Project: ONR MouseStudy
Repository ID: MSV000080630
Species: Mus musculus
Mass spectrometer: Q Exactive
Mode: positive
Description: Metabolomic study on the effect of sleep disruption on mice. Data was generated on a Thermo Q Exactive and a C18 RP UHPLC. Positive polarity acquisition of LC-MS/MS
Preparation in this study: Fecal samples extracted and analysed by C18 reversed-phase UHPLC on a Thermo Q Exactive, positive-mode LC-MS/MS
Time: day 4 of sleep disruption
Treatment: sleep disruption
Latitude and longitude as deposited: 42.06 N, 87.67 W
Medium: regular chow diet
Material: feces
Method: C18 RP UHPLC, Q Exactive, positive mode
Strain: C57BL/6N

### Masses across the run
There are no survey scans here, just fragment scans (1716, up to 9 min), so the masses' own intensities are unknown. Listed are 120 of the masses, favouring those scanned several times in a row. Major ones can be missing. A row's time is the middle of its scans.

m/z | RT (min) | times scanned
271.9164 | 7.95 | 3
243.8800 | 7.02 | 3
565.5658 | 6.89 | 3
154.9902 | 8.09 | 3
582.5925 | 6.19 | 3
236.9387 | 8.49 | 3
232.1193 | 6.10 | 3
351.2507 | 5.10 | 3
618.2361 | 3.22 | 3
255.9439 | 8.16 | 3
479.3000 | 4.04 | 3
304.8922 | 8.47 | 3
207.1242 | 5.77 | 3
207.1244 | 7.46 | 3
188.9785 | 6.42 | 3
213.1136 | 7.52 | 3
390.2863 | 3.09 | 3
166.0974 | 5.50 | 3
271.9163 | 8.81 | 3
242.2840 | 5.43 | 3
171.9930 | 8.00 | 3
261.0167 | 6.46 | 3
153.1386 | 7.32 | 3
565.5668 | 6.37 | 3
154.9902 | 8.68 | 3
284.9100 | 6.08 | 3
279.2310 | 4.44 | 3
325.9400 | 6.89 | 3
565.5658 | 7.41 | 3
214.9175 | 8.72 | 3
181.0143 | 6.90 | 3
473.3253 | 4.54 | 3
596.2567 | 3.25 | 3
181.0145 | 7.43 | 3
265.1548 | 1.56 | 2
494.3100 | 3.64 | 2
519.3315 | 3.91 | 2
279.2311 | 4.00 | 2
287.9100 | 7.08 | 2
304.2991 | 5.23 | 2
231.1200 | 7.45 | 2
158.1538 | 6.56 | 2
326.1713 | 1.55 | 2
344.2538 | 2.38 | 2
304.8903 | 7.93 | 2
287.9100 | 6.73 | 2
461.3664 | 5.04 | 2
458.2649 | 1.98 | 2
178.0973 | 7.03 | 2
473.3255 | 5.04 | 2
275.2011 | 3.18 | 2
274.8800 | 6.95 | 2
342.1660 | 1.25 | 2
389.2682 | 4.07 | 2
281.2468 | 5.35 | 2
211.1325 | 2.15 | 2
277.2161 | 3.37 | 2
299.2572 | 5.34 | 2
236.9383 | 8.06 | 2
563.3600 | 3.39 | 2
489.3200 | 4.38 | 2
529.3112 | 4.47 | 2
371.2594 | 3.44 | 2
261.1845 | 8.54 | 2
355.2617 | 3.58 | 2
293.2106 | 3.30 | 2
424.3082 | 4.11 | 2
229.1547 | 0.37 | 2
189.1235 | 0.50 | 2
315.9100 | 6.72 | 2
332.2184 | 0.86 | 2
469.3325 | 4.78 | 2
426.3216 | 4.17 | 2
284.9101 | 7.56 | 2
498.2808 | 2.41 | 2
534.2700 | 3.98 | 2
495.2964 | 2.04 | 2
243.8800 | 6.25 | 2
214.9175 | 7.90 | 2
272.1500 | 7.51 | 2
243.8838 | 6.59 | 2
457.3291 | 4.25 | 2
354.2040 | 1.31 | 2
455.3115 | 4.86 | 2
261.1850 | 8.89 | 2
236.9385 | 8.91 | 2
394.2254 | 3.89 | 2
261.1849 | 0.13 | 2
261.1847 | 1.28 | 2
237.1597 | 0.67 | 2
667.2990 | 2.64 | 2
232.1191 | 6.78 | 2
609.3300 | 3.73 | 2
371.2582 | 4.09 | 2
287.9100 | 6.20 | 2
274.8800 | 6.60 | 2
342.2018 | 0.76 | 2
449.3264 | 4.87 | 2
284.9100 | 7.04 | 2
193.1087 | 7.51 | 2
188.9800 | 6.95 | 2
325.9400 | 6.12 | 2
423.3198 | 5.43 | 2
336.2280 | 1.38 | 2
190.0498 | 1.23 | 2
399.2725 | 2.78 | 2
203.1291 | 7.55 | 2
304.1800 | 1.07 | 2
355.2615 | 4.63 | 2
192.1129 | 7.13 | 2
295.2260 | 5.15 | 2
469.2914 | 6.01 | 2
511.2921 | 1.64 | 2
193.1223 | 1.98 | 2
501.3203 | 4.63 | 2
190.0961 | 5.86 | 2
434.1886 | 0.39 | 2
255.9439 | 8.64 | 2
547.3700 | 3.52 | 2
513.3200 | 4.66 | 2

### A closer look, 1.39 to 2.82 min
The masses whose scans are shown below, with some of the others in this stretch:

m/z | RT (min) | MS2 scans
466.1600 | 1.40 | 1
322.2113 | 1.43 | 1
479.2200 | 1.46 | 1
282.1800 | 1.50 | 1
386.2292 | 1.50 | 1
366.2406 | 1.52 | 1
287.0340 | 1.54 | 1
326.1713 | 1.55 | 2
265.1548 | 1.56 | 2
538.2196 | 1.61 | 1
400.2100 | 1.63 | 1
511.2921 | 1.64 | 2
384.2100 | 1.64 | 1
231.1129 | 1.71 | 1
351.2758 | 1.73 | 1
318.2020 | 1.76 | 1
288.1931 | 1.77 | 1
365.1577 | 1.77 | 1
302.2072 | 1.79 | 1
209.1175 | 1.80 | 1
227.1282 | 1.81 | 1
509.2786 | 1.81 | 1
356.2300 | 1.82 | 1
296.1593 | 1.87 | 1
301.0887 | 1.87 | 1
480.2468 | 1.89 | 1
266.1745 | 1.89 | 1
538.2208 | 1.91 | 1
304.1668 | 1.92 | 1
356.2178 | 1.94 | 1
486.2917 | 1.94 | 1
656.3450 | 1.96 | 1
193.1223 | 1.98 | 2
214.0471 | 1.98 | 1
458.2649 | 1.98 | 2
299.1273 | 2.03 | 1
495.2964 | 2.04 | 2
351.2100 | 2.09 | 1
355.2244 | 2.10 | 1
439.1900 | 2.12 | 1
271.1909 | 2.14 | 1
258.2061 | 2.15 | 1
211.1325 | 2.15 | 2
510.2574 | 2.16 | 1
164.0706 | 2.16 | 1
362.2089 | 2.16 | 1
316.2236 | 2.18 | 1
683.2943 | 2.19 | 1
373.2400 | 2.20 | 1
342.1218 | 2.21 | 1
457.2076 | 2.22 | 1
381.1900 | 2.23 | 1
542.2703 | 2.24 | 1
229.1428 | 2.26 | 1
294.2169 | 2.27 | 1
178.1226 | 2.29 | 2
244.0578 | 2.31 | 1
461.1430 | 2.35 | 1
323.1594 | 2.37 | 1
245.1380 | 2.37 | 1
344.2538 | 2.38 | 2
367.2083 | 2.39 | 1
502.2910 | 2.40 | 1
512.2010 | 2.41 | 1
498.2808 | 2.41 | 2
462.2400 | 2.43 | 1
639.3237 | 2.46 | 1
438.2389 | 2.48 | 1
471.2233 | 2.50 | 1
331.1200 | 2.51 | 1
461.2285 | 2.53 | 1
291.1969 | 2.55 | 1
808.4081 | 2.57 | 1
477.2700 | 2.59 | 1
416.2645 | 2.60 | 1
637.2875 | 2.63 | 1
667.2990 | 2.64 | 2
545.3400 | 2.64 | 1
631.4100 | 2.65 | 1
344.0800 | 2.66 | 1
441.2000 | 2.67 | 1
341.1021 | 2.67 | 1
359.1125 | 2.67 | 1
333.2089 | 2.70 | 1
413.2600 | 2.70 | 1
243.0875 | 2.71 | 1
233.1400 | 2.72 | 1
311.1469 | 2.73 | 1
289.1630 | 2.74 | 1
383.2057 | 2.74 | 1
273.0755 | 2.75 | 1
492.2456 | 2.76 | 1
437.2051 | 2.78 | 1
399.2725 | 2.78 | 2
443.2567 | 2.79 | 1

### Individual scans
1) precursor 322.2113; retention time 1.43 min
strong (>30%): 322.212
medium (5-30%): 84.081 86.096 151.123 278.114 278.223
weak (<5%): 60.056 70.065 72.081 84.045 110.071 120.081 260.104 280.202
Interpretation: C17H28N3O3+; most likely C17H27N3O3 as [M+H]+. No structure assigned.
Annotated peaks: m/z 70.065 C4H8N+ | m/z 72.081 C4H10N+ | m/z 84.045 C4H6NO+ | m/z 84.081 C5H10N+ | m/z 86.096 C5H12N+ | m/z 110.071 C5H8N3+ | m/z 120.081 C8H10N+ | m/z 151.123 C9H15N2+ | m/z 278.223 C16H28N3O+ | m/z 280.202 C15H26N3O2+ | m/z 322.212 precursor

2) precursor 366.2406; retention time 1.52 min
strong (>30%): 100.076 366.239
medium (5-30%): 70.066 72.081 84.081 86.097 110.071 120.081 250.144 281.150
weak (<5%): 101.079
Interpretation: C19H32N3O4+; most likely C19H31N3O4 as [M+H]+. No structure assigned.
Chance of each structure for C19H31N3O4 [M+H]+: COc1cc(CCC(=O)NCCCCNCCCNC(C)=O)ccc1O (in silico): 0.21 | none of these: 0.79
Annotated peaks: m/z 70.066 C4H8N+ | m/z 72.081 C4H10N+ | m/z 84.081 C5H10N+ | m/z 86.097 C5H12N+ | m/z 100.076 C5H10NO+ | m/z 110.071 C5H8N3+ | m/z 120.081 C8H10N+ | m/z 250.144 C14H20NO3+ | m/z 281.150 C14H21N2O4+ | m/z 366.239 precursor

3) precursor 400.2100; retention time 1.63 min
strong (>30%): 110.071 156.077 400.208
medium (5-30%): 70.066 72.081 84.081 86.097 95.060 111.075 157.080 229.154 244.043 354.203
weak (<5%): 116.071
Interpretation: Tentative composition C18H30N3O7+. This scan alone may not settle the call.
Annotated peaks: m/z 70.066 C4H8N+ | m/z 72.081 C4H10N+ | m/z 84.081 C5H10N+ | m/z 86.097 C5H12N+ | m/z 95.060 C5H7N2+ | m/z 110.071 C5H8N3+ | m/z 116.071 C5H10NO2+ | m/z 156.077 C6H10N3O2+ | m/z 229.154 C11H21N2O3+ | m/z 354.203 C17H28N3O5+ | m/z 400.208 precursor

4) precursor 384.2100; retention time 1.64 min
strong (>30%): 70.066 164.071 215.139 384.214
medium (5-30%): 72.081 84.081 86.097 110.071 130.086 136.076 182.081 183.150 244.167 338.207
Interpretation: Tentative composition C18H30N3O6+. This scan alone may not settle the call.
Annotated peaks: m/z 70.066 C4H8N+ | m/z 72.081 C4H10N+ | m/z 84.081 C5H10N+ | m/z 86.097 C5H12N+ | m/z 110.071 C5H8N3+ | m/z 130.086 C6H12NO2+ | m/z 136.076 C8H10NO+ | m/z 164.071 C9H10NO2+ | m/z 182.081 C9H12NO3+ | m/z 183.150 C10H19N2O+ | m/z 215.139 C10H19N2O3+ | m/z 244.167 C11H22N3O3+ | m/z 338.207 C17H28N3O4+ | m/z 384.214 precursor

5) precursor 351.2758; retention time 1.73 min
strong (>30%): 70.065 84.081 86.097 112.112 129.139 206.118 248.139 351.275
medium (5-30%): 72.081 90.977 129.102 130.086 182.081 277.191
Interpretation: Tentative composition C19H35N4O2+.
Chance of each structure for C19H34N4O2 [M+H]+: NCCCNCCCCNCCCNC(=O)CCc1ccc(O)cc1: 0.41 | COc1ccc(CC(=O)NCCCNCCCCNCCCN)cc1: 0.09 | none of these: 0.50
Annotated peaks: m/z 70.065 C4H8N+ | m/z 72.081 C4H10N+ | m/z 84.081 C5H10N+ | m/z 86.097 C5H12N+ | m/z 112.112 C7H14N+ | m/z 129.102 C6H13N2O+ | m/z 129.139 C7H17N2+ | m/z 130.086 C6H12NO2+ | m/z 182.081 C7H10N4O2+• | m/z 206.118 C12H16NO2+ | m/z 277.191 C16H25N2O2+ | m/z 351.275 precursor

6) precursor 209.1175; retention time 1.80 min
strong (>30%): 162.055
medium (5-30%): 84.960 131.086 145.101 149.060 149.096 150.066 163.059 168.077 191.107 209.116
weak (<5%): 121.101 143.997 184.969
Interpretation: The ion is C12H17O3+. This ion alone may not settle the call. Some main peaks are unassigned, so the spectrum may be mixed.

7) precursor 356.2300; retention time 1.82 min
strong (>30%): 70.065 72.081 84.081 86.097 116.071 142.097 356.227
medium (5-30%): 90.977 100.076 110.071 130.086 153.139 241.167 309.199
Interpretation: C16H30N5O4+; most likely C16H29N5O4 as [M+H]+. No structure assigned. This scan alone may not settle the call.
Chance of each structure for C16H29N5O4 [M+H]+: CC(C)C(NC(=O)CCCCN=C(N)N)C(=O)N1CCCC1C(=O)O (in silico): 0.11 | none of these: 0.89
Annotated peaks: m/z 70.065 C4H8N+ | m/z 72.081 C4H10N+ | m/z 84.081 C5H10N+ | m/z 86.097 C5H12N+ | m/z 100.076 C5H10NO+ | m/z 110.071 C5H8N3+ | m/z 116.071 C5H10NO2+ | m/z 130.086 C6H12NO2+ | m/z 142.097 C6H12N3O+ | m/z 153.139 C9H17N2+ | m/z 241.167 C11H21N4O2+ | m/z 356.227 precursor

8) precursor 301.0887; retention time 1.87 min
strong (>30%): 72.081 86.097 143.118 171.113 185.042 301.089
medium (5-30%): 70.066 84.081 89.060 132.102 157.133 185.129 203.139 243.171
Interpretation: By mass alone: 89.060 C4H9O2+, 86.097 C5H12N+, 84.081 C5H10N+, 72.081 C4H10N+, 70.066 C4H8N+. Possible markers: 86.097 (leucine or isoleucine immonium), 84.081 (lysine or pipecolate immonium), 70.066 (proline immonium). Formula: undetermined. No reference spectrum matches.

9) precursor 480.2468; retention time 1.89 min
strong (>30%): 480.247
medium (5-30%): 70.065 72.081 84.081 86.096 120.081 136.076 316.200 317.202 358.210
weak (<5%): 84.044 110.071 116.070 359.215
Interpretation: C25H35N3NaO5+; most likely C25H35N3O5 as [M+Na]+. No structure assigned. This ion alone may not settle the call.
Annotated peaks: m/z 70.065 C4H8N+ | m/z 72.081 C4H10N+ | m/z 84.044 C4H6NO+ | m/z 84.081 C5H10N+ | m/z 86.096 C5H12N+ | m/z 110.071 C5H8N3+ | m/z 116.070 C5H10NO2+ | m/z 120.081 C8H10N+ | m/z 136.076 C8H10NO+ | m/z 316.200 C16H27N3NaO2+ | m/z 358.210 C18H29N3NaO3+ | m/z 480.247 precursor

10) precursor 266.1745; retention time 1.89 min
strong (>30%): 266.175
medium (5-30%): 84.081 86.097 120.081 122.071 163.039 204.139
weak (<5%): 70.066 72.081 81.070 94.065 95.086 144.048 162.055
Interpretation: The ion is C15H24NO3+.
Annotated peaks: m/z 70.066 C4H8N+ | m/z 72.081 C4H10N+ | m/z 81.070 C6H9+ | m/z 84.081 C5H10N+ | m/z 86.097 C5H12N+ | m/z 94.065 C6H8N+ | m/z 95.086 C7H11+ | m/z 120.081 C8H10N+ | m/z 204.139 C13H18NO+ | m/z 266.175 precursor

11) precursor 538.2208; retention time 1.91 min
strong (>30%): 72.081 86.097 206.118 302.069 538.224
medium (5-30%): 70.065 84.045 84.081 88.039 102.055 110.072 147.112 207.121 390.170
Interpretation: C25H36N3O8S+; most likely C25H35N3O8S as [M+H]+. No structure assigned. This scan alone may not settle the call.
Annotated peaks: m/z 70.065 C4H8N+ | m/z 72.081 C4H10N+ | m/z 84.045 C4H6NO+ | m/z 84.081 C5H10N+ | m/z 86.097 C5H12N+ | m/z 88.039 C3H6NO2+ | m/z 102.055 C4H8NO2+ | m/z 110.072 C5H8N3+ | m/z 147.112 C6H15N2O2+ | m/z 206.118 C12H16NO2+ | m/z 302.069 C12H16NO6S+ | m/z 538.224 precursor

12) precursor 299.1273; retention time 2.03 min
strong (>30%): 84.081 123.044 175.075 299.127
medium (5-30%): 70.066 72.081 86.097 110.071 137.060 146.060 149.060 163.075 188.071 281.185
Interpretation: By mass alone: 86.097 C5H12N+, 84.081 C5H10N+, 72.081 C4H10N+, 70.066 C4H8N+. Possible markers: 86.097 (leucine or isoleucine immonium), 84.081 (lysine or pipecolate immonium), 70.066 (proline immonium). Formula: undetermined. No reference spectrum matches.

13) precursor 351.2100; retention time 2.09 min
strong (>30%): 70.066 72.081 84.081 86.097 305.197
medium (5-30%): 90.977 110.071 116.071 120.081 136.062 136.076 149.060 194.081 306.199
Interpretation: By mass alone: 120.081 C8H10N+, 116.071 C5H10NO2+, 86.097 C5H12N+, 84.081 C5H10N+, 72.081 C4H10N+, 70.066 C4H8N+. Possible markers: 120.081 (phenylalanine immonium), 86.097 (leucine or isoleucine immonium), 84.081 (lysine or pipecolate immonium). Formula: undetermined. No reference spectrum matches.

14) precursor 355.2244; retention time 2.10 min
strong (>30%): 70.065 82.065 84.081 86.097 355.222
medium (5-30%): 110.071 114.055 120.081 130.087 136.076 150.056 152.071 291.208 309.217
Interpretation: C18H31N2O5+; most likely C18H30N2O5 as [M+H]+. No structure assigned.
Annotated peaks: m/z 70.065 C4H8N+ | m/z 82.065 C5H8N+ | m/z 84.081 C5H10N+ | m/z 86.097 C5H12N+ | m/z 114.055 C5H8NO2+ | m/z 120.081 C8H10N+ | m/z 130.087 C6H12NO2+ | m/z 136.076 C8H10NO+ | m/z 150.056 C8H8NO2+ | m/z 152.071 C8H10NO2+ | m/z 291.208 C17H27N2O2+ | m/z 309.217 C17H29N2O3+ | m/z 355.222 precursor

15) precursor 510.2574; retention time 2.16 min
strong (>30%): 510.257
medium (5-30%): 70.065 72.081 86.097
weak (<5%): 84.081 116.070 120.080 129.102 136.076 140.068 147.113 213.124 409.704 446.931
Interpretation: C26H37N3NaO6+; most likely C26H37N3O6 as [M+Na]+. No structure assigned. This ion alone may not settle the call.
Annotated peaks: m/z 70.065 C4H8N+ | m/z 72.081 C4H10N+ | m/z 84.081 C5H10N+ | m/z 86.097 C5H12N+ | m/z 116.070 C5H10NO2+ | m/z 120.080 C8H10N+ | m/z 129.102 C6H13N2O+ | m/z 136.076 C8H10NO+ | m/z 140.068 C5H11NNaO2+ | m/z 147.113 C6H15N2O2+ | m/z 510.257 precursor

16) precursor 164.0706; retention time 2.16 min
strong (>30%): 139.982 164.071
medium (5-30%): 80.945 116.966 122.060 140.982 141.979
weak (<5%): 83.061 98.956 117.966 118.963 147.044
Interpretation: C9H10NO2+; most likely C9H9NO2 as [M+H]+. No structure assigned.

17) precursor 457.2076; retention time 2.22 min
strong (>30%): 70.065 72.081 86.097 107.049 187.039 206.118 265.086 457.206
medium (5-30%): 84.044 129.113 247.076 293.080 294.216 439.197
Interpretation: Precursor loses H2O to 439.197. By mass alone: 86.097 C5H12N+, 84.044 C4H6NO+, 72.081 C4H10N+, 70.065 C4H8N+. Possible markers: 86.097 (leucine or isoleucine immonium), 84.044 (glutamate or glutamine fragment), 70.065 (proline immonium). Candidate ion formulas, none certain: C23H29N4O6+, score 0.48. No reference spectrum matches.

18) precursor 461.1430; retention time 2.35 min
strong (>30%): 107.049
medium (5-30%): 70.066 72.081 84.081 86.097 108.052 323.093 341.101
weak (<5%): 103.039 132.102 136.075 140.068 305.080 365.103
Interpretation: By mass alone: 86.097 C5H12N+, 84.081 C5H10N+, 72.081 C4H10N+, 70.066 C4H8N+. Possible markers: 86.097 (leucine or isoleucine immonium). Formula: undetermined. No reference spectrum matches.

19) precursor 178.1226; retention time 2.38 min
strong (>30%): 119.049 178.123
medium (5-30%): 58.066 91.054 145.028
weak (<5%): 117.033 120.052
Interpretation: C11H16NO+; most likely C11H16NO as [M]+. No structure assigned. This scan alone may not settle the call.
Chance of each structure for C11H16NO [M]+: (3-formylphenyl)methyl-trimethylazanium, C[N+](C)(C)Cc1cccc(C=O)c1: 0.23 | trimethyl(phenacyl)azanium, C[N+](C)(C)CC(=O)c1ccccc1: 0.13 | (2-formylphenyl)methyl-trimethylazanium, C[N+](C)(C)Cc1ccccc1C=O: 0.08 | (4-formylphenyl)methyl-trimethylazanium, C[N+](C)(C)Cc1ccc(C=O)cc1: 0.03 | none of these: 0.53
Annotated peaks: m/z 58.066 C3H8N+ | m/z 91.054 C7H7+ | m/z 119.049 C8H7O+ | m/z 178.123 precursor

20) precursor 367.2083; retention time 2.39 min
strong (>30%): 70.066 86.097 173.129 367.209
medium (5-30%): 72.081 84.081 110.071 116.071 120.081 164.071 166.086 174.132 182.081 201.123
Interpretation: Tentative composition C15H31N2O8+. This ion alone may not settle the call.
Annotated peaks: m/z 70.066 C4H8N+ | m/z 72.081 C4H10N+ | m/z 84.081 C5H10N+ | m/z 86.097 C5H12N+ | m/z 116.071 C5H10NO2+ | m/z 120.081 C8H10N+ | m/z 164.071 C9H10NO2+ | m/z 166.086 C9H12NO2+ | m/z 173.129 C8H17N2O2+ | m/z 182.081 C9H12NO3+ | m/z 201.123 C9H17N2O3+ | m/z 367.209 precursor

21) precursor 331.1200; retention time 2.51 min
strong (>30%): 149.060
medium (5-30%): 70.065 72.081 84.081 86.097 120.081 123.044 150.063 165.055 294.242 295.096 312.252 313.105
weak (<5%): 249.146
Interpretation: By mass alone: 120.081 C8H10N+, 86.097 C5H12N+, 84.081 C5H10N+, 72.081 C4H10N+, 70.065 C4H8N+. Formula: undetermined. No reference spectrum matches.

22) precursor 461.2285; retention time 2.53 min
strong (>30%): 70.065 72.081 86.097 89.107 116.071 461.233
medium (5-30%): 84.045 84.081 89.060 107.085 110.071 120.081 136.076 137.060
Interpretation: By mass alone: 120.081 C8H10N+, 116.071 C5H10NO2+, 107.085 C8H11+, 89.107 C4H13N2+, 89.060 C4H9O2+, 86.097 C5H12N+, 84.081 C5H10N+, 84.045 C4H6NO+, 72.081 C4H10N+, 70.065 C4H8N+. Possible markers: 89.060 (polyethylene glycol unit), 86.097 (leucine or isoleucine immonium), 84.081 (lysine or pipecolate immonium). Candidate ion formulas, none certain: C24H33N2O7+, score 0.29. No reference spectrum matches.

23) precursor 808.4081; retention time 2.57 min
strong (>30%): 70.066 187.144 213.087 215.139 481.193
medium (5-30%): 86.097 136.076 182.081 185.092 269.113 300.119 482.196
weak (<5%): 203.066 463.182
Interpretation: C37H58N7O13+; most likely C37H57N7O13 as [M+H]+. No structure assigned.
Annotated peaks: m/z 70.066 C4H8N+ | m/z 86.097 C5H12N+ | m/z 136.076 C8H10NO+ | m/z 182.081 C9H12NO3+ | m/z 185.092 C8H13N2O3+ | m/z 187.144 C9H19N2O2+ | m/z 215.139 C10H19N2O3+

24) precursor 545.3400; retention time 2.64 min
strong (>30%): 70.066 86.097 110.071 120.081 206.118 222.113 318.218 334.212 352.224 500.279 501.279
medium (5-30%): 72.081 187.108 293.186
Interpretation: By mass alone: 120.081 C8H10N+, 86.097 C5H12N+, 72.081 C4H10N+, 70.066 C4H8N+. Possible markers: 120.081 (phenylalanine immonium), 86.097 (leucine or isoleucine immonium), 70.066 (proline immonium). Formula: undetermined. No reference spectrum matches.

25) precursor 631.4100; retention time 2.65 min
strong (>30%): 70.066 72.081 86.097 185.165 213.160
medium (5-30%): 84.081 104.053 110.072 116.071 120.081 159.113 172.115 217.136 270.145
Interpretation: By mass alone: 120.081 C8H10N+, 116.071 C5H10NO2+, 86.097 C5H12N+, 84.081 C5H10N+, 72.081 C4H10N+, 70.066 C4H8N+. Possible markers: 86.097 (leucine or isoleucine immonium), 84.081 (lysine or pipecolate immonium), 70.066 (proline immonium). Formula: undetermined. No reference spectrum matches.

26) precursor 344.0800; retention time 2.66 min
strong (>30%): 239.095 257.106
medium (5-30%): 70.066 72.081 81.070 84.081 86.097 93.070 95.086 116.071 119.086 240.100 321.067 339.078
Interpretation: By mass alone: 119.086 C9H11+, 116.071 C5H10NO2+, 95.086 C7H11+, 93.070 C7H9+, 86.097 C5H12N+, 84.081 C5H10N+, 81.070 C6H9+, 72.081 C4H10N+, 70.066 C4H8N+. Formula: undetermined. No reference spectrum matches.

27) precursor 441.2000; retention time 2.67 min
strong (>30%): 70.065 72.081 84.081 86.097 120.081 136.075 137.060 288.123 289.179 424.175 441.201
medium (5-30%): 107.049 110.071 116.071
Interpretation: Tentative composition C24H29N2O6+.
Annotated peaks: m/z 70.065 C4H8N+ | m/z 72.081 C4H10N+ | m/z 84.081 C5H10N+ | m/z 86.097 C5H12N+ | m/z 107.049 C7H7O+ | m/z 116.071 C5H10NO2+ | m/z 120.081 C8H10N+ | m/z 136.075 C8H10NO+ | m/z 137.060 C8H9O2+ | m/z 288.123 C16H18NO4+ | m/z 289.179 C18H25O3+ | m/z 424.175 C24H26NO6+ | m/z 441.201 precursor

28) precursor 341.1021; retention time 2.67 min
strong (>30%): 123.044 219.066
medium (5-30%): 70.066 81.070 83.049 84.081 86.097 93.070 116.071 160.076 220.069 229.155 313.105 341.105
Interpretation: By mass alone: 116.071 C5H10NO2+, 93.070 C7H9+, 86.097 C5H12N+, 84.081 C5H10N+, 81.070 C6H9+, 70.066 C4H8N+. Possible markers: 84.081 (lysine or pipecolate immonium), 70.066 (proline immonium). Formula: undetermined. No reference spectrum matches.

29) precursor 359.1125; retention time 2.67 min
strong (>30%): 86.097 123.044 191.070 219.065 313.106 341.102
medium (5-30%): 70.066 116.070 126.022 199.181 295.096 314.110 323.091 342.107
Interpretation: Precursor loses H2O to 341.102, 2 H2O to 323.091, CH2O2 to 313.106, CH2O2 + H2O to 295.096. By mass alone: 116.070 C5H10NO2+, 86.097 C5H12N+, 70.066 C4H8N+. Possible markers: 86.097 (leucine or isoleucine immonium), 70.066 (proline immonium). Formula: undetermined. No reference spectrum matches.

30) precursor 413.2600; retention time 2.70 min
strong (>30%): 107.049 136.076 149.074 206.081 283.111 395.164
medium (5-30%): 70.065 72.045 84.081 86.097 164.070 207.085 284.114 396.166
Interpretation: By mass alone: 86.097 C5H12N+, 84.081 C5H10N+, 72.045 C3H6NO+, 70.065 C4H8N+. Possible markers: 86.097 (leucine or isoleucine immonium), 84.081 (lysine or pipecolate immonium), 70.065 (proline immonium). Formula: undetermined. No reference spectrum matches.

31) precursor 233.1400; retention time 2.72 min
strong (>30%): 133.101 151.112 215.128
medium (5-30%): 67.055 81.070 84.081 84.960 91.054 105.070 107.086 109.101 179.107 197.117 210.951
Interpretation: By mass alone: 109.101 C8H13+, 84.081 C5H10N+, 81.070 C6H9+, 67.055 C5H7+. Candidate ion formulas, none certain: C12H17N4O+, score 0.38. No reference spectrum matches.

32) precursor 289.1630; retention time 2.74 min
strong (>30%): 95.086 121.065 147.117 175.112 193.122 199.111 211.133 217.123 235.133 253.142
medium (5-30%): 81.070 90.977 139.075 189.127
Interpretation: Precursor loses 2 H2O to 253.142, 3 H2O to 235.133. By mass alone: 147.117 C11H15+, 95.086 C7H11+, 81.070 C6H9+. Formula: undetermined. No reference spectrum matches.

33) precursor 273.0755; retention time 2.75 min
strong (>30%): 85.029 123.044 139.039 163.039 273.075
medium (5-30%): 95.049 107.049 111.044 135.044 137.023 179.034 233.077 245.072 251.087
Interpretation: By mass alone: 85.029 C4H5O2+. Formula: undetermined. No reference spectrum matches.

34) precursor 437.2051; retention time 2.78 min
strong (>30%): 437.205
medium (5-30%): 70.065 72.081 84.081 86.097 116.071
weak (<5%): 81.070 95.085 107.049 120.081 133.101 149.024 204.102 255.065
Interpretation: C23H30N2NaO5+; most likely C23H30N2O5 as [M+Na]+. No structure assigned. Likely class: Phenols. This ion alone may not settle the call.
Annotated peaks: m/z 70.065 C4H8N+ | m/z 72.081 C4H10N+ | m/z 81.070 C6H9+ | m/z 84.081 C5H10N+ | m/z 86.097 C5H12N+ | m/z 95.085 C7H11+ | m/z 107.049 C7H7O+ | m/z 116.071 C5H10NO2+ | m/z 120.081 C8H10N+ | m/z 133.101 C10H13+ | m/z 149.024 C8H5O3+ | m/z 204.102 C12H14NO2+ | m/z 437.205 precursor

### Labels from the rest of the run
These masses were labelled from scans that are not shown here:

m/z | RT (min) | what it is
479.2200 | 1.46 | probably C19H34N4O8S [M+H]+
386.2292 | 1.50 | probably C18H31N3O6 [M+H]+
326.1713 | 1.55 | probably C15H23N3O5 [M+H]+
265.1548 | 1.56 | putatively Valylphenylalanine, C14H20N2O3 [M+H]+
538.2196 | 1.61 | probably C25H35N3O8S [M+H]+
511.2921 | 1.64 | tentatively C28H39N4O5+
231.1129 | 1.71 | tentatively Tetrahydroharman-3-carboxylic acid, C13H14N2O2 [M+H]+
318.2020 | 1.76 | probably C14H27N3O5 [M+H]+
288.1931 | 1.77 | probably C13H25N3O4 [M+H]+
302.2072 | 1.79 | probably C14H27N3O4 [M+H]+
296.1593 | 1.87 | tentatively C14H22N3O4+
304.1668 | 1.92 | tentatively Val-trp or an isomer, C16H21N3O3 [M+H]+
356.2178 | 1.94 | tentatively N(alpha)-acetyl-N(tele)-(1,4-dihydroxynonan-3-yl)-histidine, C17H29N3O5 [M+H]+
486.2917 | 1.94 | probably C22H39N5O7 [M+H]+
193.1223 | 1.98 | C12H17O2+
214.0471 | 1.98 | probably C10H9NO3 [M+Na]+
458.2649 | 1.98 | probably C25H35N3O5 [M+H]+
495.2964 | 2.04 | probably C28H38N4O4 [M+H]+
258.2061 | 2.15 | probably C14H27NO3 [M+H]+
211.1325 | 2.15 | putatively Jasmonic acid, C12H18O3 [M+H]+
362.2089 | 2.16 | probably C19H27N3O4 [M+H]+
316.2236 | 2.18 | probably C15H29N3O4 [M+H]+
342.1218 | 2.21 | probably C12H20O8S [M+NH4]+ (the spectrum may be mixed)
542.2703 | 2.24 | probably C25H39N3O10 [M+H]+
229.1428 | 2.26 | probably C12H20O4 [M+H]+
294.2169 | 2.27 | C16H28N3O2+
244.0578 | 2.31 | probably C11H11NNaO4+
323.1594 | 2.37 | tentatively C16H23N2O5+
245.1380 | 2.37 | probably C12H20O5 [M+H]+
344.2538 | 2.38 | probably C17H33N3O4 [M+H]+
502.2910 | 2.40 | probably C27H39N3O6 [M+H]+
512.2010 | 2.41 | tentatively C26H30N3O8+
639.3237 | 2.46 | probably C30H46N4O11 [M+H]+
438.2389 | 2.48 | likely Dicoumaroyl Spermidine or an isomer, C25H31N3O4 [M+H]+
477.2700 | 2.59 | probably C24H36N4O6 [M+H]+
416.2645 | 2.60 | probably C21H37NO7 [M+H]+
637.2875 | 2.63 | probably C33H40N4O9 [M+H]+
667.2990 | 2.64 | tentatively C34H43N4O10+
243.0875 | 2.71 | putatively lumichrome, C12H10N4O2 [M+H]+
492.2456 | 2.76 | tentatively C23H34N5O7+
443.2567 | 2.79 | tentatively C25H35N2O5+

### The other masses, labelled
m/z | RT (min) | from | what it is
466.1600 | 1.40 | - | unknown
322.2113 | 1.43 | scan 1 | probably C17H27N3O3 [M+H]+
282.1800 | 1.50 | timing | probably [M+NH4]+ of the molecule that gives 265.1548 (putatively Valylphenylalanine)
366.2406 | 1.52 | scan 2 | probably C19H31N3O4 [M+H]+
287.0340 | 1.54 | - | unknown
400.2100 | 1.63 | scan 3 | tentatively C18H30N3O7+
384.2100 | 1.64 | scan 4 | tentatively C18H30N3O6+
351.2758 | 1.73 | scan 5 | tentatively C19H35N4O2+
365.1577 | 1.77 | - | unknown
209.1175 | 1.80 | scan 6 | probably C12H17O3+ (the spectrum may be mixed)
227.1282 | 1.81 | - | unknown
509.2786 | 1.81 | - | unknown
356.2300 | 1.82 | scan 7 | probably C16H29N5O4 [M+H]+
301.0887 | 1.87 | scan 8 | unknown
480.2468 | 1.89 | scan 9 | probably C25H35N3O5 [M+Na]+
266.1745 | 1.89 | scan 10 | C15H24NO3+
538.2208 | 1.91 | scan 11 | probably C25H35N3O8S [M+H]+
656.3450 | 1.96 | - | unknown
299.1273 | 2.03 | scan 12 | unknown
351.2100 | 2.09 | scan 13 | unknown
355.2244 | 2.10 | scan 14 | probably C18H30N2O5 [M+H]+
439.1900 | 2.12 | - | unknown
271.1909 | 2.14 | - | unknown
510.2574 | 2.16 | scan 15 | probably C26H37N3O6 [M+Na]+
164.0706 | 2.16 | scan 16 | probably C9H9NO2 [M+H]+
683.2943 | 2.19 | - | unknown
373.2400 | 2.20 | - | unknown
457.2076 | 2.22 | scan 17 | unknown
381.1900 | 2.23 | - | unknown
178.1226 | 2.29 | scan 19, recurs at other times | probably C11H16NO [M]+ (perhaps background, or a peak's tail)
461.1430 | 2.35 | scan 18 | unknown
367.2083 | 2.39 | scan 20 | tentatively C15H31N2O8+
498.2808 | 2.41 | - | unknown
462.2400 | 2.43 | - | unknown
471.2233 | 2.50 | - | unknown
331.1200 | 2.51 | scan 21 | unknown
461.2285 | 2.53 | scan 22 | unknown
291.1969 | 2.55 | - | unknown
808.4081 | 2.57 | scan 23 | probably C37H57N7O13 [M+H]+
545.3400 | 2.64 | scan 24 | unknown
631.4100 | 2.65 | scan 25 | unknown
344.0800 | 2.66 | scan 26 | unknown
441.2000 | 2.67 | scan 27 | tentatively C24H29N2O6+
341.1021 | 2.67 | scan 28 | unknown
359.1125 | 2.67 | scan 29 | unknown
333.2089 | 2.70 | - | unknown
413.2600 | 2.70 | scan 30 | unknown
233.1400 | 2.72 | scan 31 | unknown
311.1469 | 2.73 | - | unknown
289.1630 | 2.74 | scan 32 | unknown
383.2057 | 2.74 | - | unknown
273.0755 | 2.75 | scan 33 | unknown
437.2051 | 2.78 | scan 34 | probably C23H30N2O5 [M+Na]+
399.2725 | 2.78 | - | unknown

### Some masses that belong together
- At 1.56 min, 2 masses probably come from one molecule, putatively Valylphenylalanine (C14H20N2O3): 265.1548 [M+H]+ and 282.1800 [M+NH4]+.